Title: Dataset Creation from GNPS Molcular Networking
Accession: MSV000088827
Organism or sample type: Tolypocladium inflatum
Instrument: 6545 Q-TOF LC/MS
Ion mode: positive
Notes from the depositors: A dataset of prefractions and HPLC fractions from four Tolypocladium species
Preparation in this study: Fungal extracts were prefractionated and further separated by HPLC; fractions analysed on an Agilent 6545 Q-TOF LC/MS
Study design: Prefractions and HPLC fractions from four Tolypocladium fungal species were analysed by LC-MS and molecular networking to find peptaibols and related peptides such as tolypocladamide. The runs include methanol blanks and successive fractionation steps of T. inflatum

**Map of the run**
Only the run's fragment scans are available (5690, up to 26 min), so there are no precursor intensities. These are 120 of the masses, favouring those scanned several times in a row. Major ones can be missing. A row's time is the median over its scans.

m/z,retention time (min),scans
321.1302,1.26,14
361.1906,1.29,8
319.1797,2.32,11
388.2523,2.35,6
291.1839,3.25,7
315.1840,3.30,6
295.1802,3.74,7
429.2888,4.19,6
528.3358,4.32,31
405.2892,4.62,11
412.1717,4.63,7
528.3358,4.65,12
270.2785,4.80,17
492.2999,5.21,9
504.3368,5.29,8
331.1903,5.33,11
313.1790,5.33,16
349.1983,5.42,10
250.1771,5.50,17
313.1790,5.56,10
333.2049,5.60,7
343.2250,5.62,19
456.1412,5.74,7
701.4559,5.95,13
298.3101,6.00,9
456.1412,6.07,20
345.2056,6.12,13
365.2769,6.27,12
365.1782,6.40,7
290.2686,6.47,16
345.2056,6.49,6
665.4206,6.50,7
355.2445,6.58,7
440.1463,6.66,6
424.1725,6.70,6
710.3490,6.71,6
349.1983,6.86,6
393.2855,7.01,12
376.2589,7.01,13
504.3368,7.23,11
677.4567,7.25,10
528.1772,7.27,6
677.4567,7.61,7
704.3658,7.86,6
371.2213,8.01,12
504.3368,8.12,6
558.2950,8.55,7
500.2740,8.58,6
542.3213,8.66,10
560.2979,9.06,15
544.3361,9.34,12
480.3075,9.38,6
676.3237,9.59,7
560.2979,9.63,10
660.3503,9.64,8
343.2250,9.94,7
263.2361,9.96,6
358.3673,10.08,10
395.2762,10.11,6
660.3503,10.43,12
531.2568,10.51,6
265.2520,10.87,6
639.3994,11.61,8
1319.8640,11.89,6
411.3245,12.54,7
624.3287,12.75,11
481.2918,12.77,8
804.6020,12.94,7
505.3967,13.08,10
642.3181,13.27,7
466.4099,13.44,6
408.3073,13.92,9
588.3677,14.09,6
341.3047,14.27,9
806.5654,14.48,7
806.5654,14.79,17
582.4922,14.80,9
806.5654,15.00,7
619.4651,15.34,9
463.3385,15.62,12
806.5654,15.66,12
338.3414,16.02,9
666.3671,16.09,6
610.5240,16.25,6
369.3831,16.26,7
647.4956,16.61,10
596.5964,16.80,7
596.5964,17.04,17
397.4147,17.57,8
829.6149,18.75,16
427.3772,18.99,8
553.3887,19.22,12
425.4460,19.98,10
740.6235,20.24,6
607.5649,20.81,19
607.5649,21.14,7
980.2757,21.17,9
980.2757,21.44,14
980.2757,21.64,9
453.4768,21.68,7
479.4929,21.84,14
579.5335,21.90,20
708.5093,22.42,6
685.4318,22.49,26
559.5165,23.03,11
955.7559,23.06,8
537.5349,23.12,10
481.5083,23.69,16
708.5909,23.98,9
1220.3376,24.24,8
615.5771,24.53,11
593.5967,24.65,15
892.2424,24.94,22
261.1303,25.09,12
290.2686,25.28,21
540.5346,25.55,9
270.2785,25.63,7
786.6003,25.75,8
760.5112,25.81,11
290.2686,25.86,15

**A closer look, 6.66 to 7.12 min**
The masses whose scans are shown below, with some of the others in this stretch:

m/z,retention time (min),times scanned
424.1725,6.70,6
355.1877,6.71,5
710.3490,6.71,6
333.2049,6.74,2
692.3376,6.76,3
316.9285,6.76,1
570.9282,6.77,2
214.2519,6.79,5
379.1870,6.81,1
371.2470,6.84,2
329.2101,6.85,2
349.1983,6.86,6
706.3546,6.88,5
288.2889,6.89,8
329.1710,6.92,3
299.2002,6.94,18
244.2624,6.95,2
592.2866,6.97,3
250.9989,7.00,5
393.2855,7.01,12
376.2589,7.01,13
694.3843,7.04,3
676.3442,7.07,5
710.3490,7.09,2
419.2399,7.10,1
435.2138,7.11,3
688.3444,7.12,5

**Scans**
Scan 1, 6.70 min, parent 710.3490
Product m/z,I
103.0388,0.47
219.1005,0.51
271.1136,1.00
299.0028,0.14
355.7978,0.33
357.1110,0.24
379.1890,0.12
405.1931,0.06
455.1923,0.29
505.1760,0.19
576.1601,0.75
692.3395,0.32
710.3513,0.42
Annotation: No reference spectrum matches. Formula: undetermined. Losses from the precursor: H2O to 692.3395. By mass alone: 103.0388 C4H7O3+.

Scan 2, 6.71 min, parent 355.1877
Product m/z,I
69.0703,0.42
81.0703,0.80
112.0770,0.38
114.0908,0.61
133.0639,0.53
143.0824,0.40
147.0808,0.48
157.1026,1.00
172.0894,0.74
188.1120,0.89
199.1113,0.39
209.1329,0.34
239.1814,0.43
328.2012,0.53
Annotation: Ion formula probably C20H28NaO4+. This scan alone may not settle the call.

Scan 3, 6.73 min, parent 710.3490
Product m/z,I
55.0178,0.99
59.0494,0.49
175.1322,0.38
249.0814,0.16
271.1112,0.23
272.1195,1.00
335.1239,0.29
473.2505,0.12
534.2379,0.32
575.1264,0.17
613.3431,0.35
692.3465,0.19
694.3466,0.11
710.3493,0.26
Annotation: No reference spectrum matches. Formula: undetermined. By mass alone: 59.0494 C3H7O+, 55.0178 C3H3O+.

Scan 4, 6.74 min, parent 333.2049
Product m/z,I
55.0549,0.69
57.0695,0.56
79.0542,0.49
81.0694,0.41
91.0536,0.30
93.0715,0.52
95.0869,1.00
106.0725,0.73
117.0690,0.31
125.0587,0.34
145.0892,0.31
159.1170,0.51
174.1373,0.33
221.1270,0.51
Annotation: C20H29O4+; most likely C20H28O4 as [M+H]+. No structure assigned.

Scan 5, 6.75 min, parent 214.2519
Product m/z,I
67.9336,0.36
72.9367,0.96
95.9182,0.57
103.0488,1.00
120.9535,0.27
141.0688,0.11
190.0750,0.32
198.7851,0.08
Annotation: Ion formula probably C14H32N+. Some main peaks are unassigned, so the spectrum may be mixed.

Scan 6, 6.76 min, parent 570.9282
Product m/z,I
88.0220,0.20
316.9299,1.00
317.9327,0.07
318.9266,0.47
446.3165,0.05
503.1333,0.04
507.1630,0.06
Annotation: Likely inorganic or metal-containing ion.

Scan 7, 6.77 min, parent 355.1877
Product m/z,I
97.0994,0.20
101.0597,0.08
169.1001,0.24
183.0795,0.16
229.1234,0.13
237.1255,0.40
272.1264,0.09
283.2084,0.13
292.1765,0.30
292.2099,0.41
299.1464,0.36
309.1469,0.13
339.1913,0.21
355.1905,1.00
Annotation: Elutes with scan 4, and together they fit one molecule, C20H28O4, as [M+H]+ there and [M+Na]+ here. So this ion is probably C20H28NaO4+.

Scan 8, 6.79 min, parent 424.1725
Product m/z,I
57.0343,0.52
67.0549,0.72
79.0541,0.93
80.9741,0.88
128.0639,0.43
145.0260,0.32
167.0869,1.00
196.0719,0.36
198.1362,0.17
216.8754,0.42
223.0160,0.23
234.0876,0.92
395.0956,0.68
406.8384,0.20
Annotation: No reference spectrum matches. Formula: undetermined. By mass alone: 79.0541 C6H7+, 67.0549 C5H7+, 57.0343 C3H5O+.

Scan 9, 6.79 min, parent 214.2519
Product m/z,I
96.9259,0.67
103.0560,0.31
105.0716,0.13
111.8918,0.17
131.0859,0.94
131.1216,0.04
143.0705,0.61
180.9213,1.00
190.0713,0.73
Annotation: Ion formula probably C14H32N+. Some main peaks are unassigned, so the spectrum may be mixed.

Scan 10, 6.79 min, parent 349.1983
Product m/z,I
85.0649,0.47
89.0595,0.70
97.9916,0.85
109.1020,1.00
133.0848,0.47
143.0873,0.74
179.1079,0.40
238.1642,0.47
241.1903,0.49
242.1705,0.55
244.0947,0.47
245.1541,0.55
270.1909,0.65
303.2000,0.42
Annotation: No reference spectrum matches. Formula: undetermined. By mass alone: 109.1020 C8H13+, 89.0595 C4H9O2+, 85.0649 C5H9O+.

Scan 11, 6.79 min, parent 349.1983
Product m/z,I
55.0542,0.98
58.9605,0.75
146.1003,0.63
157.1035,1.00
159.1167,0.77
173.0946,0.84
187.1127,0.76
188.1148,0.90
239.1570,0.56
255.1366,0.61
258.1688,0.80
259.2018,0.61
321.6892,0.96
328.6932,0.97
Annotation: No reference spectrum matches. Formula: undetermined. By mass alone: 159.1167 C12H15+, 55.0542 C4H7+.

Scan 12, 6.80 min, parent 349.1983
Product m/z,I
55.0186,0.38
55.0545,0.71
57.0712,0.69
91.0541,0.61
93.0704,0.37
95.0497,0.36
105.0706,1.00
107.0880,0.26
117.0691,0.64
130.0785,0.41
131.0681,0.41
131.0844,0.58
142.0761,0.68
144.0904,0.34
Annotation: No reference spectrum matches. Formula: undetermined. By mass alone: 105.0706 C8H9+, 95.0497 C6H7O+, 93.0704 C7H9+, 91.0541 C7H7+, 55.0545 C4H7+, 55.0186 C3H3O+.

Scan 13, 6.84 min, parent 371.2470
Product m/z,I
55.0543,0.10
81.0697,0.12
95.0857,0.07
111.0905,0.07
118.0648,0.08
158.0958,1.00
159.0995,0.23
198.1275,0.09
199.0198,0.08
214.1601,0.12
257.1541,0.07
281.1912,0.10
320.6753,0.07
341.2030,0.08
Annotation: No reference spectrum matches. Formula: undetermined. By mass alone: 118.0648 C8H8N+, 95.0857 C7H11+, 81.0697 C6H9+, 55.0543 C4H7+.

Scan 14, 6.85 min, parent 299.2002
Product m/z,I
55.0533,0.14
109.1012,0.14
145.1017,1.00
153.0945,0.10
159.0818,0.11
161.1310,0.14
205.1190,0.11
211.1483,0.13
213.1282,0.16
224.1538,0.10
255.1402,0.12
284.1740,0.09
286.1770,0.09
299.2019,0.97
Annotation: Composition C20H27O2+; not identified further.
Peak formulas, by exact mass: 109.1012 C8H13+ | 145.1017 C11H13+ | 211.1483 C16H19+ | 213.1282 C15H17O+ | 299.2019 C20H27O2+ precursor

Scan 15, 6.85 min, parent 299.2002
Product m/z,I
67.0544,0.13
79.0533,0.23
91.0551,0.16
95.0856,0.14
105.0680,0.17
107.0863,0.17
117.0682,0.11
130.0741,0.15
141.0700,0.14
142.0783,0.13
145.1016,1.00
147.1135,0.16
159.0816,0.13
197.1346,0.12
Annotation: Composition C20H27O2+; not identified further.
Peak formulas, by exact mass: 67.0544 C5H7+ | 91.0551 C7H7+ | 95.0856 C7H11+ | 107.0863 C8H11+ | 141.0700 C11H9+ | 142.0783 C11H10+• | 145.1016 C11H13+ | 159.0816 C11H11O+

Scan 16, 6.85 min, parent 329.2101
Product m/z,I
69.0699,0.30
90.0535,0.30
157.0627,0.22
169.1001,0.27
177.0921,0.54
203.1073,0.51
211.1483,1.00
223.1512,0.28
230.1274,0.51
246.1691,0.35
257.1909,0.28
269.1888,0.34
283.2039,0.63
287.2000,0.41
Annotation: Composition C21H29O3+; not identified further.

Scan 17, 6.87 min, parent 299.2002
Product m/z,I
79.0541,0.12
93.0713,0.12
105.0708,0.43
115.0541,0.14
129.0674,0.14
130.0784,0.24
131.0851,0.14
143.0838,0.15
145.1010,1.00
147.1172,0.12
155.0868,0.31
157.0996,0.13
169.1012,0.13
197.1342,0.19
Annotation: Composition C20H27O2+; not identified further.
Peak formulas, by exact mass: 79.0541 C6H7+ | 105.0708 C8H9+ | 115.0541 C9H7+ | 130.0784 C10H10+• | 131.0851 C10H11+ | 145.1010 C11H13+ | 147.1172 C11H15+ | 155.0868 C12H11+ | 169.1012 C13H13+

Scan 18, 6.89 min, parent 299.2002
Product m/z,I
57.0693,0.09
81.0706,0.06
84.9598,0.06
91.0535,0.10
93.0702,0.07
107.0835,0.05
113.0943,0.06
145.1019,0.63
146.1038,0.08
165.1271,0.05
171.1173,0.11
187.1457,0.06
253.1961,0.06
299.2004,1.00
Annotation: Composition C20H27O2+; not identified further.
Peak formulas, by exact mass: 57.0693 C4H9+ | 81.0706 C6H9+ | 91.0535 C7H7+ | 93.0702 C7H9+ | 145.1019 C11H13+ | 165.1271 C11H17O+ | 171.1173 C13H15+ | 253.1961 C19H25+ | 299.2004 C20H27O2+ precursor

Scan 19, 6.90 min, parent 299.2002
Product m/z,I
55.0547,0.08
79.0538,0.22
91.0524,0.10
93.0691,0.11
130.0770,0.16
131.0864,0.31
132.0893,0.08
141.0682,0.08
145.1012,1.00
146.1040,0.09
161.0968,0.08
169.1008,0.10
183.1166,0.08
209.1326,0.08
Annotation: Composition C20H27O2+; not identified further.
Peak formulas, by exact mass: 55.0547 C4H7+ | 79.0538 C6H7+ | 93.0691 C7H9+ | 131.0864 C10H11+ | 145.1012 C11H13+ | 161.0968 C11H13O+ | 169.1008 C13H13+ | 183.1166 C14H15+ | 209.1326 C16H17+

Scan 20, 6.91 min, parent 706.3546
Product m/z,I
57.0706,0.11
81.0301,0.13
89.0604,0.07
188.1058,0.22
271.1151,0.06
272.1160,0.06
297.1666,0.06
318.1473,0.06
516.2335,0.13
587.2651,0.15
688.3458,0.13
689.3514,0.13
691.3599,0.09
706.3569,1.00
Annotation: Formula only (level 4): C34H46F3N7O6, [M+H]+.
Peak formulas, by exact mass: 57.0706 C4H9+ | 688.3458 C34H45F3N7O5+ | 689.3514 C34H46F3N7O5+• | 706.3569 C34H47F3N7O6+ precursor

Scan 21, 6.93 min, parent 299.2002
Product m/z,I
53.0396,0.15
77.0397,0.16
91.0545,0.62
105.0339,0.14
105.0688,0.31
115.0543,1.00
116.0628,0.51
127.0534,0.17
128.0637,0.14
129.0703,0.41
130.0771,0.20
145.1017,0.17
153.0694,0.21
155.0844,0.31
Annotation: Composition C20H27O2+; not identified further.
Peak formulas, by exact mass: 53.0396 C4H5+ | 77.0397 C6H5+ | 91.0545 C7H7+ | 105.0339 C7H5O+ | 115.0543 C9H7+ | 116.0628 C9H8+• | 129.0703 C10H9+ | 130.0771 C10H10+• | 145.1017 C11H13+ | 153.0694 C12H9+

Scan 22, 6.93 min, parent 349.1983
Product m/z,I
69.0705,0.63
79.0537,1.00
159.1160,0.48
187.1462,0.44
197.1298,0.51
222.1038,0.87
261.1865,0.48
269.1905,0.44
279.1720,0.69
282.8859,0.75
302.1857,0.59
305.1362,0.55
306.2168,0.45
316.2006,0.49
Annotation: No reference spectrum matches. Formula: undetermined. Losses from the precursor: C6H10O5 to 187.1462. By mass alone: 69.0705 C5H9+.

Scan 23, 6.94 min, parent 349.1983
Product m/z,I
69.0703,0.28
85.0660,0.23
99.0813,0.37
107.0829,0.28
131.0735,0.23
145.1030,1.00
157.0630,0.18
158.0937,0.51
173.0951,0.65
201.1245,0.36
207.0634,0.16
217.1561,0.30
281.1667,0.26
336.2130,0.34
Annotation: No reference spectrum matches. Formula: undetermined. Losses from the precursor: C5H8O4 to 217.1561. By mass alone: 99.0813 C6H11O+, 69.0703 C5H9+.

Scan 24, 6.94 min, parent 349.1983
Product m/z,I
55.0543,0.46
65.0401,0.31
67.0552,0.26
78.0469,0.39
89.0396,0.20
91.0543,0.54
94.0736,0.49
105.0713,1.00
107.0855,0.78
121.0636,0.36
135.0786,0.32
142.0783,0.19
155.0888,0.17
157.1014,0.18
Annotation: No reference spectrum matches. Formula: undetermined. By mass alone: 157.1014 C12H13+, 107.0855 C8H11+, 91.0543 C7H7+, 55.0543 C4H7+.

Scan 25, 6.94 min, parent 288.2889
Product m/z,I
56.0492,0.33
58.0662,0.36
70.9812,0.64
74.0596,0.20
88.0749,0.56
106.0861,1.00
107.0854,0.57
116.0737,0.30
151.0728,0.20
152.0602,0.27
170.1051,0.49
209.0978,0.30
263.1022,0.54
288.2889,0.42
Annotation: Composition C17H38NO2+; not identified further.

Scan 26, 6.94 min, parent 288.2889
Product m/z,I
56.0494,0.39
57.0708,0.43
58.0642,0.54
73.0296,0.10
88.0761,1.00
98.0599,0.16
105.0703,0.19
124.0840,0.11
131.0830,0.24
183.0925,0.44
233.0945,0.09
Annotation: C17H38NO2+; most likely C17H37NO2 as [M+H]+. No structure assigned.
Candidates, with the chance of each: FA 17:0, CCCCCCCCCCCCCCCCC(=O)O as [M+NH4]+: 0.09 | 3-[3-hydroxypropyl(undecyl)amino]propan-1-ol, CCCCCCCCCCCN(CCCO)CCCO as [M+H]+: 0.05 | other: 0.86
Peak formulas, by exact mass: 56.0494 C3H6N+ | 57.0708 C4H9+ | 73.0296 C3H5O2+ | 88.0761 C4H10NO+

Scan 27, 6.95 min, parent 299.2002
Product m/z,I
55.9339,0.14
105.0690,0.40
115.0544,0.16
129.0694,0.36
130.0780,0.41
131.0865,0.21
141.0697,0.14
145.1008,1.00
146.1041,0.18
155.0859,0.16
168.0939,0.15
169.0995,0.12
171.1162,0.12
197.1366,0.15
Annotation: Composition C20H27O2+; not identified further.
Peak formulas, by exact mass: 115.0544 C9H7+ | 129.0694 C10H9+ | 130.0780 C10H10+• | 131.0865 C10H11+ | 141.0697 C11H9+ | 145.1008 C11H13+ | 155.0859 C12H11+ | 168.0939 C13H12+•

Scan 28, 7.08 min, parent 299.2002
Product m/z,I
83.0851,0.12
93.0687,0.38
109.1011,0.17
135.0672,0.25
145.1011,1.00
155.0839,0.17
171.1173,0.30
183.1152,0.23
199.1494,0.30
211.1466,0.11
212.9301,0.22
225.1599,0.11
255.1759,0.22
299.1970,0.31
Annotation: Composition C20H27O2+; not identified further.
Peak formulas, by exact mass: 83.0851 C6H11+ | 109.1011 C8H13+ | 145.1011 C11H13+ | 171.1173 C13H15+ | 199.1494 C15H19+ | 255.1759 C18H23O+

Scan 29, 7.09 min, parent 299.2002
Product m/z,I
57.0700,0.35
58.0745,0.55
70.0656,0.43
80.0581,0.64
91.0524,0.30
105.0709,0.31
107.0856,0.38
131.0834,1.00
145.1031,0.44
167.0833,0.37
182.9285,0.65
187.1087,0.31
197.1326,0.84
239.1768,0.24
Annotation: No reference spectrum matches. Formula: undetermined. By mass alone: 107.0856 C8H11+, 70.0656 C4H8N+, 57.0700 C4H9+.

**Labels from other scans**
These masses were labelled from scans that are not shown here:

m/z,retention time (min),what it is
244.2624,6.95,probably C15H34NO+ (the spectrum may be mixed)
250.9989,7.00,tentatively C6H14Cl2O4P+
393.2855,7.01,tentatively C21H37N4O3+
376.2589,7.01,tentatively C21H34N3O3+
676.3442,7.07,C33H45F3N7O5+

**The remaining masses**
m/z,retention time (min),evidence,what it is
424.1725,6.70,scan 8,unknown
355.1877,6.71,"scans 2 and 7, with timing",probably [M+Na]+ of the molecule that gives 333.2049 (C20H28O4)
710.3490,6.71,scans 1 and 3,unknown
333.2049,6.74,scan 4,probably C20H28O4 [M+H]+
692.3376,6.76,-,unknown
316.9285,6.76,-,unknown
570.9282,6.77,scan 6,probably an inorganic or metal-containing ion
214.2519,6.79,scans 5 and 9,tentatively C14H32N+ (the spectrum may be mixed)
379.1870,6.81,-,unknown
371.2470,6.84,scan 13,unknown
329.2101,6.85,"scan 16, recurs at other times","probably C21H29O3+ (perhaps background, or a peak's tail)"
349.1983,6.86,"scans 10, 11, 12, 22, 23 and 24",unknown
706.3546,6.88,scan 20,probably C34H46F3N7O6 [M+H]+
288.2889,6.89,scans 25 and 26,probably C17H37NO2 [M+H]+
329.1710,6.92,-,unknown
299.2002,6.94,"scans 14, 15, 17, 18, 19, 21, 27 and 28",C20H27O2+
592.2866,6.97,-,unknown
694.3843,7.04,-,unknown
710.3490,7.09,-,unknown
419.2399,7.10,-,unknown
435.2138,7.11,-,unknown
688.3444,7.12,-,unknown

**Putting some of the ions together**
- At 6.74 min, 2 masses probably come from one molecule, C20H28O4: 333.2049 [M+H]+ and 355.1877 [M+Na]+.